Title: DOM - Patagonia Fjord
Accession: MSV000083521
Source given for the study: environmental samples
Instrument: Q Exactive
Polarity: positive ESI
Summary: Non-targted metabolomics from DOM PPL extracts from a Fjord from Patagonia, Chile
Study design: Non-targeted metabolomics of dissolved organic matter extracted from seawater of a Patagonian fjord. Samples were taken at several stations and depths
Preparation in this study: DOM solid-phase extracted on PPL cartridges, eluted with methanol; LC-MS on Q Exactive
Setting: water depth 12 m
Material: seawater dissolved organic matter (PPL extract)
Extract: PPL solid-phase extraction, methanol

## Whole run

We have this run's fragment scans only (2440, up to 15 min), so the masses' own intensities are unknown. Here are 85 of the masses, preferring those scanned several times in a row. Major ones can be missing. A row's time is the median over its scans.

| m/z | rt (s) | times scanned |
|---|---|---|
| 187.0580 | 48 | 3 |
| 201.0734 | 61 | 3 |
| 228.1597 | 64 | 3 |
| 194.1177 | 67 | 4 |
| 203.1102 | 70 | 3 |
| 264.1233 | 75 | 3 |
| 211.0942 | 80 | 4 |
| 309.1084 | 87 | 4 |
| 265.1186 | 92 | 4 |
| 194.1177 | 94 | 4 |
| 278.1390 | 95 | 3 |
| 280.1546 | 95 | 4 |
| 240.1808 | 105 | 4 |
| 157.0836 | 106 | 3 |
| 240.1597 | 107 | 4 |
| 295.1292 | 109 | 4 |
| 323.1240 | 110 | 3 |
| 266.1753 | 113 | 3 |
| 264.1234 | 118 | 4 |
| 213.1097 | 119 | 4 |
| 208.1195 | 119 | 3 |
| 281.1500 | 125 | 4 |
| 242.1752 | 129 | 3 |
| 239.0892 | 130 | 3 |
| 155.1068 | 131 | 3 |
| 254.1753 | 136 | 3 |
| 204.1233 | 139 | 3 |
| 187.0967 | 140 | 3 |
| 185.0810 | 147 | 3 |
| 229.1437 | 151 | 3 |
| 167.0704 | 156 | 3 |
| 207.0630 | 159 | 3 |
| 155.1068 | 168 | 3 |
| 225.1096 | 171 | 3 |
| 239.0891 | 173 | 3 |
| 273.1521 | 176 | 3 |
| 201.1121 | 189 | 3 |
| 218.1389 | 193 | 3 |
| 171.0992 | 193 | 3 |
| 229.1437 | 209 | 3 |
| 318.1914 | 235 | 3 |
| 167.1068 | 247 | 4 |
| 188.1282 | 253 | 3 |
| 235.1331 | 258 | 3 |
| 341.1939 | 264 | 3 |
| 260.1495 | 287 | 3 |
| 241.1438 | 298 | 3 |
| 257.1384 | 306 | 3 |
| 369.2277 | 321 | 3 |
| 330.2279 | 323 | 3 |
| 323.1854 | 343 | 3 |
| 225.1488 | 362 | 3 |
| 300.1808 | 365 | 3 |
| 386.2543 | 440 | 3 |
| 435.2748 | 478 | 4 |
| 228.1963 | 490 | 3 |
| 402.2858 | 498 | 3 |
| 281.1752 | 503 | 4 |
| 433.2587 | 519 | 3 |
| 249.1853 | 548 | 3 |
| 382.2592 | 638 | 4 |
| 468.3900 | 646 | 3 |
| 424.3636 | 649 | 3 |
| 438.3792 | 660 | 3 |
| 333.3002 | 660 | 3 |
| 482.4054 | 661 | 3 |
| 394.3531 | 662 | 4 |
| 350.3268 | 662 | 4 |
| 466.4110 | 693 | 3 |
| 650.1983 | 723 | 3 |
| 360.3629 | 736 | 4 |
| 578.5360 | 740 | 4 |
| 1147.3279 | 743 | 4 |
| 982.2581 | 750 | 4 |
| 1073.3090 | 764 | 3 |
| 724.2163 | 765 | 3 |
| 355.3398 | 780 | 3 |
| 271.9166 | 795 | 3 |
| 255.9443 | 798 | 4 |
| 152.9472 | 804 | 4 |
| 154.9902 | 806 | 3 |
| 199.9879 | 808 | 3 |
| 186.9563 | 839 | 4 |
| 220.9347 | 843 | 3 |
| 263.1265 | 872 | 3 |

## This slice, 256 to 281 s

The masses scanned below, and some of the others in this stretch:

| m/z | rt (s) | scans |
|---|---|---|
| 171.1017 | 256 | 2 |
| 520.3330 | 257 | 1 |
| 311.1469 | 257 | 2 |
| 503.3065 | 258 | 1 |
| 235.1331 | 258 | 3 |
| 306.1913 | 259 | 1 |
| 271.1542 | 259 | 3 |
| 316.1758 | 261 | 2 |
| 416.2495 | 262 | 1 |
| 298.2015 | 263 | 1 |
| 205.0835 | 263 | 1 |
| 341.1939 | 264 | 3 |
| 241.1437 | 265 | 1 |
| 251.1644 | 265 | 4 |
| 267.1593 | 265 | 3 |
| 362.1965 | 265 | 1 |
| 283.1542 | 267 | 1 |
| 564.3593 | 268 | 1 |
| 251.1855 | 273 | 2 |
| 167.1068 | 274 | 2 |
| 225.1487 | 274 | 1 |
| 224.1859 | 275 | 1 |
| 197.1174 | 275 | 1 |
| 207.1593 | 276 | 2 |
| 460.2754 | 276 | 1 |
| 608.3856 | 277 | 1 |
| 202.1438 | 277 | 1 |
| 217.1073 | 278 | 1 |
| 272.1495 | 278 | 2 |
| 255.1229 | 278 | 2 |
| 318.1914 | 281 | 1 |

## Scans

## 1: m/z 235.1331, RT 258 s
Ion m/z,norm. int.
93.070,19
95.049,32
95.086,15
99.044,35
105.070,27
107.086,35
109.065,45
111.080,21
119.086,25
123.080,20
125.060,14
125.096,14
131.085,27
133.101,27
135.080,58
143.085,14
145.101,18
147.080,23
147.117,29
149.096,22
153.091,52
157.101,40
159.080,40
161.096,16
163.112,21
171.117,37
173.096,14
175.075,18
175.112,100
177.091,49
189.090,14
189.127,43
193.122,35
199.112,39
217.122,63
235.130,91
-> Composition C14H19O3+; not identified further.
Peaks: 93.070 = C7H9+ | 95.049 = C6H7O+ | 95.086 = C7H11+ | 99.044 = C5H7O2+ | 105.070 = C8H9+ | 107.086 = C8H11+ | 109.065 = C7H9O+ | 111.080 = C7H11O+ | 119.086 = C9H11+ | 125.060 = C7H9O2+ | 125.096 = C8H13O+ | 131.085 = C10H11+ | 143.085 = C11H11+ (C3H8O3 lost) | 147.080 = C10H11O+ (C4H8O2 lost) | 147.117 = C11H15+ (C3H4O3 lost) | 153.091 = C9H13O2+ (C5H6O lost) | 157.101 = C12H13+ (C2H6O3 lost) | 159.080 = C11H11O+ (C3H8O2 lost) | 161.096 = C11H13O+ (C3H6O2 lost) | 163.112 = C11H15O+ (C3H4O2 lost) | 171.117 = C13H15+ (CH2O2 + H2O lost) | 173.096 = C12H13O+ (C2H6O2 lost) | 175.075 = C11H11O2+ (C3H8O lost) | 175.112 = C12H15O+ (C2H4O2 lost) | 177.091 = C11H13O2+ (C3H6O lost) | 189.090 = C12H13O2+ (C2H6O lost) | 189.127 = C13H17O+ (CH2O2 lost) | 193.122 = C12H17O2+ (C2H2O lost) | 199.112 = C14H15O+ (2 H2O lost) | 217.122 = C14H17O2+ (H2O lost)

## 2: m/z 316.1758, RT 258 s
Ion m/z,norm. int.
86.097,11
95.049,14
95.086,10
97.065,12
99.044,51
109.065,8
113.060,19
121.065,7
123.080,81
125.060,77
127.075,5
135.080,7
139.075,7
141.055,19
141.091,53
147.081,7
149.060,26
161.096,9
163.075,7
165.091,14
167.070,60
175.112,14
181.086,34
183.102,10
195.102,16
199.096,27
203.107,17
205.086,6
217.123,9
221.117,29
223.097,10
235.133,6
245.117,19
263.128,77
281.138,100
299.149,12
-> Composition C15H26NO6+; not identified further.
Peaks: 95.049 = C6H7O+ | 95.086 = C7H11+ | 97.065 = C6H9O+ | 99.044 = C5H7O2+ | 109.065 = C7H9O+ | 113.060 = C6H9O2+ | 121.065 = C8H9O+ | 125.060 = C7H9O2+ | 127.075 = C7H11O2+ | 139.075 = C8H11O2+ | 141.055 = C7H9O3+ | 141.091 = C8H13O2+ | 147.081 = C10H11O+ | 149.060 = C9H9O2+ | 161.096 = C11H13O+ | 163.075 = C10H11O2+ | 165.091 = C10H13O2+ | 167.070 = C9H11O3+ | 175.112 = C12H15O+ | 181.086 = C10H13O3+ | 183.102 = C10H15O3+ | 195.102 = C11H15O3+ | 199.096 = C10H15O4+ | 203.107 = C13H15O2+ | 205.086 = C12H13O3+ | 217.123 = C14H17O2+ | 221.117 = C13H17O3+ | 223.097 = C12H15O4+ | 235.133 = C14H19O3+ | 245.117 = C15H17O3+ | 263.128 = C15H19O4+ (2 H2O + NH3 lost) | 281.138 = C15H21O5+ (H2O + NH3 lost) | 299.149 = C15H23O6+ (NH3 lost)

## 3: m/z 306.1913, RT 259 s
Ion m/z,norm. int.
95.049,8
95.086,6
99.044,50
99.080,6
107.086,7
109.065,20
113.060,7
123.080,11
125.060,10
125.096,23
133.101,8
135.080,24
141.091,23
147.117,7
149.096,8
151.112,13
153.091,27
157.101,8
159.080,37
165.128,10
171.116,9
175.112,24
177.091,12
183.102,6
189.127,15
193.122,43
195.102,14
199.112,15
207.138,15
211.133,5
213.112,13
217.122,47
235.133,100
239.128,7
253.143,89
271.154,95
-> Likely formula C14H24O6 ([M+NH4]+, ion C14H28NO6+).
Peaks: 95.049 = C6H7O+ | 95.086 = C7H11+ | 99.044 = C5H7O2+ | 99.080 = C6H11O+ | 107.086 = C8H11+ | 109.065 = C7H9O+ | 113.060 = C6H9O2+ | 125.060 = C7H9O2+ | 125.096 = C8H13O+ | 141.091 = C8H13O2+ | 147.117 = C11H15+ | 151.112 = C10H15O+ | 153.091 = C9H13O2+ | 157.101 = C12H13+ | 159.080 = C11H11O+ | 165.128 = C11H17O+ | 171.116 = C13H15+ | 175.112 = C12H15O+ | 177.091 = C11H13O2+ | 189.127 = C13H17O+ | 193.122 = C12H17O2+ | 195.102 = C11H15O3+ | 207.138 = C13H19O2+ | 211.133 = C12H19O3+ | 213.112 = C11H17O4+ | 217.122 = C14H17O2+ | 235.133 = C14H19O3+ | 239.128 = C13H19O4+ | 253.143 = C14H21O4+ (2 H2O + NH3 lost) | 271.154 = C14H23O5+ (H2O + NH3 lost)

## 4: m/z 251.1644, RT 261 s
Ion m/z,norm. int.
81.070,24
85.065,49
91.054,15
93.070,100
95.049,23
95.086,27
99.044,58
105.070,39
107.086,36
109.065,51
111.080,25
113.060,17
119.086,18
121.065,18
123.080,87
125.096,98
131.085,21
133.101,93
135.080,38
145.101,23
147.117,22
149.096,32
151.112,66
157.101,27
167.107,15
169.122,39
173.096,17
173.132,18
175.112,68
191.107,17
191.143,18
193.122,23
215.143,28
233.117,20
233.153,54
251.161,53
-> Composition C15H23O3+; not identified further.
Peaks: 81.070 = C6H9+ | 85.065 = C5H9O+ | 91.054 = C7H7+ | 93.070 = C7H9+ | 95.049 = C6H7O+ | 95.086 = C7H11+ | 99.044 = C5H7O2+ | 105.070 = C8H9+ | 107.086 = C8H11+ | 109.065 = C7H9O+ | 111.080 = C7H11O+ | 113.060 = C6H9O2+ | 119.086 = C9H11+ | 121.065 = C8H9O+ | 125.096 = C8H13O+ | 131.085 = C10H11+ | 147.117 = C11H15+ | 151.112 = C10H15O+ | 157.101 = C12H13+ | 167.107 = C10H15O2+ (C5H8O lost) | 169.122 = C10H17O2+ (C5H6O lost) | 173.096 = C12H13O+ | 173.132 = C13H17+ (C2H6O3 lost) | 175.112 = C12H15O+ (C3H8O2 lost) | 191.107 = C12H15O2+ (C3H8O lost) | 191.143 = C13H19O+ (C2H4O2 lost) | 193.122 = C12H17O2+ (C3H6O lost) | 215.143 = C15H19O+ (2 H2O lost) | 233.153 = C15H21O2+ (H2O lost) | 251.161 = C15H23O3+ (precursor)

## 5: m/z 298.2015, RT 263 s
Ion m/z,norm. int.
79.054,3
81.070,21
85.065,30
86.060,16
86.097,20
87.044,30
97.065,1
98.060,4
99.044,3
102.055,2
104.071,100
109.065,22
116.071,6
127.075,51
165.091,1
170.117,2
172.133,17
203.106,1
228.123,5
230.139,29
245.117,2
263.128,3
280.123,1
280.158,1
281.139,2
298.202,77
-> Composition C16H28NO4+; not identified further.
Peaks: 81.070 = C6H9+ | 85.065 = C5H9O+ | 86.060 = C4H8NO+ | 86.097 = C5H12N+ | 87.044 = C4H7O2+ | 104.071 = C4H10NO2+ | 109.065 = C7H9O+ | 116.071 = C5H10NO2+ | 127.075 = C7H11O2+ | 172.133 = C9H18NO2+ | 228.123 = C11H18NO4+ (C5H10 lost) | 230.139 = C11H20NO4+ (C5H8 lost) | 298.202 = C16H28NO4+ (precursor)

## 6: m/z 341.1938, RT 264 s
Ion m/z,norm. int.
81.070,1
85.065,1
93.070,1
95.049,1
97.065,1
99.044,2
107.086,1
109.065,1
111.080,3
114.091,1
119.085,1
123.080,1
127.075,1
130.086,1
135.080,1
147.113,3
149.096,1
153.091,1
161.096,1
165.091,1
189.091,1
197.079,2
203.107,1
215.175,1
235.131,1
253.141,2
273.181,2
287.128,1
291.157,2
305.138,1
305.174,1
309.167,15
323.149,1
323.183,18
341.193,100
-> Likely formula C16H30O6 ([M+Na]+, ion C16H30NaO6+).
Peaks: 85.065 = C5H9O+ | 95.049 = C6H7O+ | 97.065 = C6H9O+ | 99.044 = C5H7O2+ | 109.065 = C7H9O+ | 111.080 = C7H11O+ | 127.075 = C7H11O2+ | 197.079 = C8H14NaO4+ | 253.141 = C12H22NaO4+ (C4H8O2 lost) | 309.167 = C15H26NaO5+ (CH4O lost) | 323.183 = C16H28NaO5+ (H2O lost) | 341.193 = C16H30NaO6+ (precursor)

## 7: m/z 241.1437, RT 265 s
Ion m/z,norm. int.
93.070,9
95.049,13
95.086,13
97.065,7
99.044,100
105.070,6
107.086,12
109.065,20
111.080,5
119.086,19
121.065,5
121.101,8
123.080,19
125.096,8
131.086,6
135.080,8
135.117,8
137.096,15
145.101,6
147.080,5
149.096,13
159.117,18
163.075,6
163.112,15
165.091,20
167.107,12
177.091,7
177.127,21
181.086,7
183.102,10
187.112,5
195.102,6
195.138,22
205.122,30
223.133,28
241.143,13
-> Composition C13H21O4+; not identified further.
Possible structures for C13H20O4 [M+H]+ (probability): tridecane-2,5,8,11-tetrone, CCC(=O)CCC(=O)CCC(=O)CCC(C)=O: 10% | tridecane-2,5,8,12-tetrone, CC(=O)CCCC(=O)CCC(=O)CCC(C)=O: 6% | tridecane-2,5,9,12-tetrone, CC(=O)CCC(=O)CCCC(=O)CCC(C)=O: 6% | other: 78%
Peaks: 93.070 = C7H9+ | 95.049 = C6H7O+ | 95.086 = C7H11+ | 97.065 = C6H9O+ | 99.044 = C5H7O2+ | 105.070 = C8H9+ | 107.086 = C8H11+ | 109.065 = C7H9O+ | 111.080 = C7H11O+ | 119.086 = C9H11+ | 121.065 = C8H9O+ | 125.096 = C8H13O+ | 131.086 = C10H11+ | 135.117 = C10H15+ | 137.096 = C9H13O+ | 147.080 = C10H11O+ | 159.117 = C12H15+ | 163.075 = C10H11O2+ | 163.112 = C11H15O+ (C2H6O3 lost) | 165.091 = C10H13O2+ (C3H8O2 lost) | 167.107 = C10H15O2+ (C3H6O2 lost) | 177.091 = C11H13O2+ | 177.127 = C12H17O+ (CH2O2 + H2O lost) | 181.086 = C10H13O3+ (C3H8O lost) | 183.102 = C10H15O3+ (C3H6O lost) | 187.112 = C13H15O+ (3 H2O lost) | 195.102 = C11H15O3+ (C2H6O lost) | 195.138 = C12H19O2+ (CH2O2 lost) | 205.122 = C13H17O2+ (2 H2O lost) | 223.133 = C13H19O3+ (H2O lost) | 241.143 = C13H21O4+ (precursor)

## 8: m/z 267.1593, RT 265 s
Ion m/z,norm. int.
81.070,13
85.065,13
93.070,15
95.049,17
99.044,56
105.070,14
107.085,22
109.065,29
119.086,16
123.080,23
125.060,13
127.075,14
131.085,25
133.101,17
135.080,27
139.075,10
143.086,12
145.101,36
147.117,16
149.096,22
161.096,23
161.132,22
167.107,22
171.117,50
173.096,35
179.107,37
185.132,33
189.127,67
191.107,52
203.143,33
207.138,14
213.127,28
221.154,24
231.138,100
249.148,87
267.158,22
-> Composition C15H23O4+; not identified further.
Peaks: 81.070 = C6H9+ | 85.065 = C5H9O+ | 93.070 = C7H9+ | 95.049 = C6H7O+ | 99.044 = C5H7O2+ | 105.070 = C8H9+ | 107.085 = C8H11+ | 109.065 = C7H9O+ | 119.086 = C9H11+ | 125.060 = C7H9O2+ | 127.075 = C7H11O2+ | 131.085 = C10H11+ | 139.075 = C8H11O2+ | 143.086 = C11H11+ | 147.117 = C11H15+ | 161.096 = C11H13O+ | 161.132 = C12H17+ | 167.107 = C10H15O2+ | 171.117 = C13H15+ | 173.096 = C12H13O+ | 179.107 = C11H15O2+ (C4H8O2 lost) | 185.132 = C14H17+ | 189.127 = C13H17O+ (C2H6O3 lost) | 191.107 = C12H15O2+ (C3H8O2 lost) | 203.143 = C14H19O+ (CH2O2 + H2O lost) | 207.138 = C13H19O2+ (C2H4O2 lost) | 213.127 = C15H17O+ (3 H2O lost) | 221.154 = C14H21O2+ (CH2O2 lost) | 231.138 = C15H19O2+ (2 H2O lost) | 249.148 = C15H21O3+ (H2O lost) | 267.158 = C15H23O4+ (precursor)

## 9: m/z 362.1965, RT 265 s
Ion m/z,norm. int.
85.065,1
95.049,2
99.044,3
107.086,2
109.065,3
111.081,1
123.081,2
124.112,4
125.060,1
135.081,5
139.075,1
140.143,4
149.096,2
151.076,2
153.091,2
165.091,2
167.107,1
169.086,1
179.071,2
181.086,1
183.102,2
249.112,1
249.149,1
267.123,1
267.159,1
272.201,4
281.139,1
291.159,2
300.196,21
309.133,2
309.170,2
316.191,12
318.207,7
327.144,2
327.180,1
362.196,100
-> Composition C20H28NO5+; not identified further.
Peaks: 85.065 = C5H9O+ | 95.049 = C6H7O+ | 99.044 = C5H7O2+ | 107.086 = C8H11+ | 109.065 = C7H9O+ | 111.081 = C7H11O+ | 124.112 = C8H14N+ | 125.060 = C7H9O2+ | 139.075 = C8H11O2+ | 140.143 = C9H18N+ | 151.076 = C9H11O2+ | 153.091 = C9H13O2+ | 165.091 = C10H13O2+ | 167.107 = C10H15O2+ | 169.086 = C9H13O3+ | 179.071 = C10H11O3+ | 181.086 = C10H13O3+ | 183.102 = C10H15O3+ | 249.112 = C14H17O4+ | 249.149 = C15H21O3+ | 267.123 = C14H19O5+ (C6H9N lost) | 267.159 = C15H23O4+ (C5H5NO lost) | 272.201 = C18H26NO+ (C2H2O4 lost) | 281.139 = C15H21O5+ (C5H7N lost) | 291.159 = C17H23O4+ (C3H5NO lost) | 300.196 = C19H26NO2+ (CH2O3 lost) | 309.170 = C17H25O5+ (C3H3N lost) | 316.191 = C19H26NO3+ (CH2O2 lost) | 318.207 = C19H28NO3+ (CO2 lost) | 362.196 = C20H28NO5+ (precursor)

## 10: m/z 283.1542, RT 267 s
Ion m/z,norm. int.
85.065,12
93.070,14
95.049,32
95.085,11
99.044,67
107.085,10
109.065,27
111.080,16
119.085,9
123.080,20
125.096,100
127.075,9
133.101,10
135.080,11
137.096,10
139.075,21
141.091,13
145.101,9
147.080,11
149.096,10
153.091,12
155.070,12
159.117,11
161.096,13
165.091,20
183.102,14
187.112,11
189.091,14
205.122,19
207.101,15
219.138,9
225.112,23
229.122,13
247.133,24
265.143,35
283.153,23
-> Composition C15H23O5+; not identified further.
Peaks: 85.065 = C5H9O+ | 93.070 = C7H9+ | 95.049 = C6H7O+ | 95.085 = C7H11+ | 99.044 = C5H7O2+ | 107.085 = C8H11+ | 109.065 = C7H9O+ | 111.080 = C7H11O+ | 119.085 = C9H11+ | 125.096 = C8H13O+ | 127.075 = C7H11O2+ | 137.096 = C9H13O+ | 139.075 = C8H11O2+ | 141.091 = C8H13O2+ | 147.080 = C10H11O+ | 153.091 = C9H13O2+ | 155.070 = C8H11O3+ | 159.117 = C12H15+ | 161.096 = C11H13O+ | 165.091 = C10H13O2+ | 183.102 = C10H15O3+ | 187.112 = C13H15O+ | 189.091 = C12H13O2+ | 205.122 = C13H17O2+ (C2H6O3 lost) | 207.101 = C12H15O3+ (C3H8O2 lost) | 219.138 = C14H19O2+ (CH2O2 + H2O lost) | 225.112 = C12H17O4+ (C3H6O lost) | 229.122 = C15H17O2+ (3 H2O lost) | 247.133 = C15H19O3+ (2 H2O lost) | 265.143 = C15H21O4+ (H2O lost) | 283.153 = C15H23O5+ (precursor)

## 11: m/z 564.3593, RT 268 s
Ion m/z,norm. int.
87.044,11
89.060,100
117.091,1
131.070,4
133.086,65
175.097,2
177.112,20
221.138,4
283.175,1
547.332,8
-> C24H50O13, seen as [M+NH4]+. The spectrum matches dodecaethylene glycol, OCCOCCOCCOCCOCCOCCOCCOCCOCCOCCOCCOCCO (MSI level 2).
Peaks: 87.044 = C4H7O2+ | 89.060 = C4H9O2+ (*CCOCCO) | 117.091 = C6H13O2+ | 131.070 = C6H11O3+ | 175.097 = C8H15O4+ | 177.112 = C8H17O4+ (*CCOCCOCCOCCO) | 221.138 = C10H21O5+ (*CCOCCOCCOCCOCCO) | 547.332 = C24H51O13+ (NH3 lost)

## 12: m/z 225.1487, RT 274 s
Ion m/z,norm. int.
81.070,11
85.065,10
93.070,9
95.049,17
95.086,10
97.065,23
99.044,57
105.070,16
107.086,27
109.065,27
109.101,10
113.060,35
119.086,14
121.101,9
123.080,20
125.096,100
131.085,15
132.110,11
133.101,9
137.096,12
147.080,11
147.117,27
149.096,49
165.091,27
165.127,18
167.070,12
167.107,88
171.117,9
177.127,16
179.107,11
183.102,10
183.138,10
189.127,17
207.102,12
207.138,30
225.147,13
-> Composition C13H21O3+; not identified further.
Peaks: 81.070 = C6H9+ | 85.065 = C5H9O+ | 93.070 = C7H9+ | 95.049 = C6H7O+ | 95.086 = C7H11+ | 97.065 = C6H9O+ | 99.044 = C5H7O2+ | 105.070 = C8H9+ | 107.086 = C8H11+ | 109.065 = C7H9O+ | 109.101 = C8H13+ | 113.060 = C6H9O2+ | 119.086 = C9H11+ | 125.096 = C8H13O+ | 131.085 = C10H11+ | 137.096 = C9H13O+ (C4H8O2 lost) | 147.080 = C10H11O+ | 147.117 = C11H15+ (C2H6O3 lost) | 165.091 = C10H13O2+ (C3H8O lost) | 165.127 = C11H17O+ (C2H4O2 lost) | 167.070 = C9H11O3+ (C4H10 lost) | 167.107 = C10H15O2+ (C3H6O lost) | 171.117 = C13H15+ (3 H2O lost) | 177.127 = C12H17O+ (CH4O2 lost) | 179.107 = C11H15O2+ (C2H6O lost) | 183.102 = C10H15O3+ (C3H6 lost) | 183.138 = C11H19O2+ (C2H2O lost) | 189.127 = C13H17O+ (2 H2O lost) | 207.138 = C13H19O2+ (H2O lost) | 225.147 = C13H21O3+ (precursor)

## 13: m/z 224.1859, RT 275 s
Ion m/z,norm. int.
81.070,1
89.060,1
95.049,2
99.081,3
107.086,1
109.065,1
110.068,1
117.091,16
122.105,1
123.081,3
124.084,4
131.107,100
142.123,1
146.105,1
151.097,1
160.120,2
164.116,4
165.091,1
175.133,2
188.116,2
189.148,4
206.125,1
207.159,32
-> Likely formula C10H22O4 ([M+NH4]+, ion C10H26NO4+). Likely class: Organooxygen compounds.
Possible structures for C10H22O4 [M+NH4]+ (probability): COCC(C)OCC(C)OCC(C)O: 8% | 3-[3-(3-methoxypropoxy)propoxy]propan-1-ol, COCCCOCCCOCCCO: 7% | 1-[1-(2-methoxypropoxy)propan-2-yloxy]propan-2-ol, COC(C)COCC(C)OCC(C)O: 7% | 1-[2-(2-methoxypropoxy)propoxy]propan-2-ol, COC(C)COC(C)COCC(C)O: 3% | other: 75%
Peaks: 117.091 = C6H13O2+ | 131.107 = C7H15O2+ | 207.159 = C10H23O4+ (NH3 lost)

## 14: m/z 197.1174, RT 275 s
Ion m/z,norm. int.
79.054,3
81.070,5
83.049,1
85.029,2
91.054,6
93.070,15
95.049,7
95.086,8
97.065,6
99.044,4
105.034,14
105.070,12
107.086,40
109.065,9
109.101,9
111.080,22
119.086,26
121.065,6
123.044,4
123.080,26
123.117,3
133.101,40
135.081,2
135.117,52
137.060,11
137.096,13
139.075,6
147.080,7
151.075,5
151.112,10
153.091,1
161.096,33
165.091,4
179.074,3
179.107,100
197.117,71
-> [M+H]+ of Loliolide (C11H16O3); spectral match. CC1(C)CC(O)CC2(C)OC(=O)C=C12.
Peaks: 79.054 = C6H7+ | 81.070 = C6H9+ | 83.049 = C5H7O+ | 91.054 = C7H7+ | 93.070 = C7H9+ | 95.049 = C6H7O+ | 95.086 = C7H11+ | 99.044 = C5H7O2+ (C6H10O lost) | 105.070 = C8H9+ (C3H8O3 lost) | 107.086 = C8H11+ (C3H6O3 lost) | 109.065 = C7H9O+ (C4H8O2 lost) | 109.101 = C8H13+ (C3H4O3 lost) | 119.086 = C9H11+ (C2H6O3 lost) | 121.065 = C8H9O+ (C3H8O2 lost) | 123.044 = C7H7O2+ (C4H10O lost) | 123.117 = C9H15+ (C2H2O3 lost) | 135.117 = C10H15+ (CH2O3 lost) | 137.060 = C8H9O2+ (C3H8O lost) | 137.096 = C9H13O+ (C2H4O2 lost) | 151.075 = C9H11O2+ (C2H6O lost) | 151.112 = C10H15O+ (CH2O2 lost) | 161.096 = C11H13O+ (2 H2O lost) | 179.107 = C11H15O2+ (H2O lost) | 197.117 = C11H17O3+ (precursor)

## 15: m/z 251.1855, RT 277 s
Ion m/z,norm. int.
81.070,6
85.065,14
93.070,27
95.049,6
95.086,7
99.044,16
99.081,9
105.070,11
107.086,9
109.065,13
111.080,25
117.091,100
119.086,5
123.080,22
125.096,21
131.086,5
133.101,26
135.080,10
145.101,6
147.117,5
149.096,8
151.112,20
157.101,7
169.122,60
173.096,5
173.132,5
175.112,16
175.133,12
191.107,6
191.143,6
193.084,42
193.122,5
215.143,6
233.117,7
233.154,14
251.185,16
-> Likely formula C12H26O5 ([M+H]+, ion C12H27O5+).
Peaks: 81.070 = C6H9+ | 85.065 = C5H9O+ | 93.070 = C7H9+ | 95.049 = C6H7O+ | 95.086 = C7H11+ | 99.044 = C5H7O2+ | 99.081 = C6H11O+ | 105.070 = C8H9+ | 107.086 = C8H11+ | 109.065 = C7H9O+ | 111.080 = C7H11O+ | 117.091 = C6H13O2+ | 119.086 = C9H11+ | 125.096 = C8H13O+ | 131.086 = C10H11+ | 147.117 = C11H15+ | 151.112 = C10H15O+ | 169.122 = C10H17O2+ | 175.133 = C9H19O3+ (C3H8O2 lost) | 251.185 = C12H27O5+ (precursor)

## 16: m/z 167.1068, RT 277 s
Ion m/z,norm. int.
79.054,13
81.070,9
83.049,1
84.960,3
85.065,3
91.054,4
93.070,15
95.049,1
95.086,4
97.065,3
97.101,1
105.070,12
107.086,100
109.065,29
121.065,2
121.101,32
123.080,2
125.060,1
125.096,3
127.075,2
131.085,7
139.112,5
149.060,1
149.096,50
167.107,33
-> Composition C10H15O2+; not identified further. Possibly formed in the source.
Peaks: 79.054 = C6H7+ (C4H8O2 lost) | 81.070 = C6H9+ (C4H6O2 lost) | 91.054 = C7H7+ (C3H8O2 lost) | 93.070 = C7H9+ (C3H6O2 lost) | 105.070 = C8H9+ (C2H6O2 lost) | 107.086 = C8H11+ (C2H4O2 lost) | 109.065 = C7H9O+ (C3H6O lost) | 131.085 = C10H11+ (2 H2O lost) | 139.112 = C9H15O+ (CO lost) | 167.107 = C10H15O2+ (precursor)

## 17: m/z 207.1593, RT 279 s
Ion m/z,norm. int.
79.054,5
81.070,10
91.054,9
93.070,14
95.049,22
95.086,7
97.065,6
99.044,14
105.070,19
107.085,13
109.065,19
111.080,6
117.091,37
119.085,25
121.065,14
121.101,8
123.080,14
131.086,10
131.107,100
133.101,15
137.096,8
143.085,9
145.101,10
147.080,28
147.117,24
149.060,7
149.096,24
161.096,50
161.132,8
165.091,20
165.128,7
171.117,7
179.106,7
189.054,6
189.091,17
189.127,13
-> Elutes with scan 13, and together they fit one molecule, C10H22O4, as [M+NH4]+ there and [M+H]+ here. That would make the ion C10H23O4+.
Peaks: 79.054 = C6H7+ | 81.070 = C6H9+ | 91.054 = C7H7+ | 93.070 = C7H9+ | 95.049 = C6H7O+ | 95.086 = C7H11+ | 97.065 = C6H9O+ | 99.044 = C5H7O2+ | 105.070 = C8H9+ | 107.085 = C8H11+ | 109.065 = C7H9O+ | 111.080 = C7H11O+ | 117.091 = C6H13O2+ (C4H10O2 lost) | 119.085 = C9H11+ | 131.107 = C7H15O2+ (C3H8O2 lost) | 137.096 = C9H13O+

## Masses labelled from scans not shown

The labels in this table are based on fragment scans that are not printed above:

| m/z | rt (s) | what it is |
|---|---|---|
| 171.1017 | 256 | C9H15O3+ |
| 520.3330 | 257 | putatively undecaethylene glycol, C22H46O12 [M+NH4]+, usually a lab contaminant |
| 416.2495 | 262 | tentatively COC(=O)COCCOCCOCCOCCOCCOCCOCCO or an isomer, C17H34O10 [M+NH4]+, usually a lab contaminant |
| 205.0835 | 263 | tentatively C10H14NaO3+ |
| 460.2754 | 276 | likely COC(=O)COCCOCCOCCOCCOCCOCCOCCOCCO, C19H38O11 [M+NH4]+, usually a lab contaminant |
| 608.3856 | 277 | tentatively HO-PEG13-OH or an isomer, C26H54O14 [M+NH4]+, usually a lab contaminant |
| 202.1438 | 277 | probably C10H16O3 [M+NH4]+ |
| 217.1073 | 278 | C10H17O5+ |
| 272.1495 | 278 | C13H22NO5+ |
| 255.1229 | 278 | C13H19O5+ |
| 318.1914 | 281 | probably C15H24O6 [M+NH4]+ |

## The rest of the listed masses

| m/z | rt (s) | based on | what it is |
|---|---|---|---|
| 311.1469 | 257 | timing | probably [M+Na]+ of the molecule that gives 306.1913 (C14H24O6) |
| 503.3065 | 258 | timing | probably [M+H]+ of the molecule that gives 520.3330 (putatively undecaethylene glycol), usually a lab contaminant |
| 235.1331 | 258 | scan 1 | C14H19O3+ |
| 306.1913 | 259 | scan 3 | probably C14H24O6 [M+NH4]+ |
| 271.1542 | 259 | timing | probably [M+H-H2O]+ of the molecule that gives 306.1913 (C14H24O6) |
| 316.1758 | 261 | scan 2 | C15H26NO6+ |
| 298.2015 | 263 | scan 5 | C16H28NO4+ |
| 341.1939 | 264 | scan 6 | probably C16H30O6 [M+Na]+ |
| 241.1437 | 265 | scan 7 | C13H21O4+ |
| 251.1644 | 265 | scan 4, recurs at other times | C15H23O3+ (perhaps background, or a peak's tail) |
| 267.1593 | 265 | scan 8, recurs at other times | C15H23O4+ (perhaps background, or a peak's tail) |
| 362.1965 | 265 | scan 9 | C20H28NO5+ |
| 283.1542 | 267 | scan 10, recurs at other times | C15H23O5+ (perhaps background, or a peak's tail) |
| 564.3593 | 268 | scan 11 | putatively dodecaethylene glycol, C24H50O13 [M+NH4]+, usually a lab contaminant |
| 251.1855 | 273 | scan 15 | probably C12H26O5 [M+H]+ |
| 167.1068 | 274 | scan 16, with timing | probably [M+H-H2O]+ of the molecule that gives 202.1438 (C10H16O3) |
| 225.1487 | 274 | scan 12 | C13H21O3+ |
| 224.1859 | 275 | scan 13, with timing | probably [M+NH4]+ of the molecule that gives 207.1593 (C10H22O4) |
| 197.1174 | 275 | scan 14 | putatively Loliolide, C11H16O3 [M+H]+ |
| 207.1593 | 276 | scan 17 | probably C10H22O4 [M+H]+ |

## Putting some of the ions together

- At 257 s, 2 masses probably come from one molecule, putatively undecaethylene glycol (C22H46O12), usually a lab contaminant: 520.3330 [M+NH4]+ and 503.3065 [M+H]+.
- At 259 s, 3 masses probably come from one molecule, C14H24O6: 306.1913 [M+NH4]+, 311.1469 [M+Na]+ and 271.1542 [M+H-H2O]+.
- At 276 s, 2 masses probably come from one molecule, C10H22O4: 207.1593 [M+H]+ and 224.1859 [M+NH4]+.
- At 277 s, 2 masses probably come from one molecule, C10H16O3: 202.1438 [M+NH4]+ and 167.1068 [M+H-H2O]+.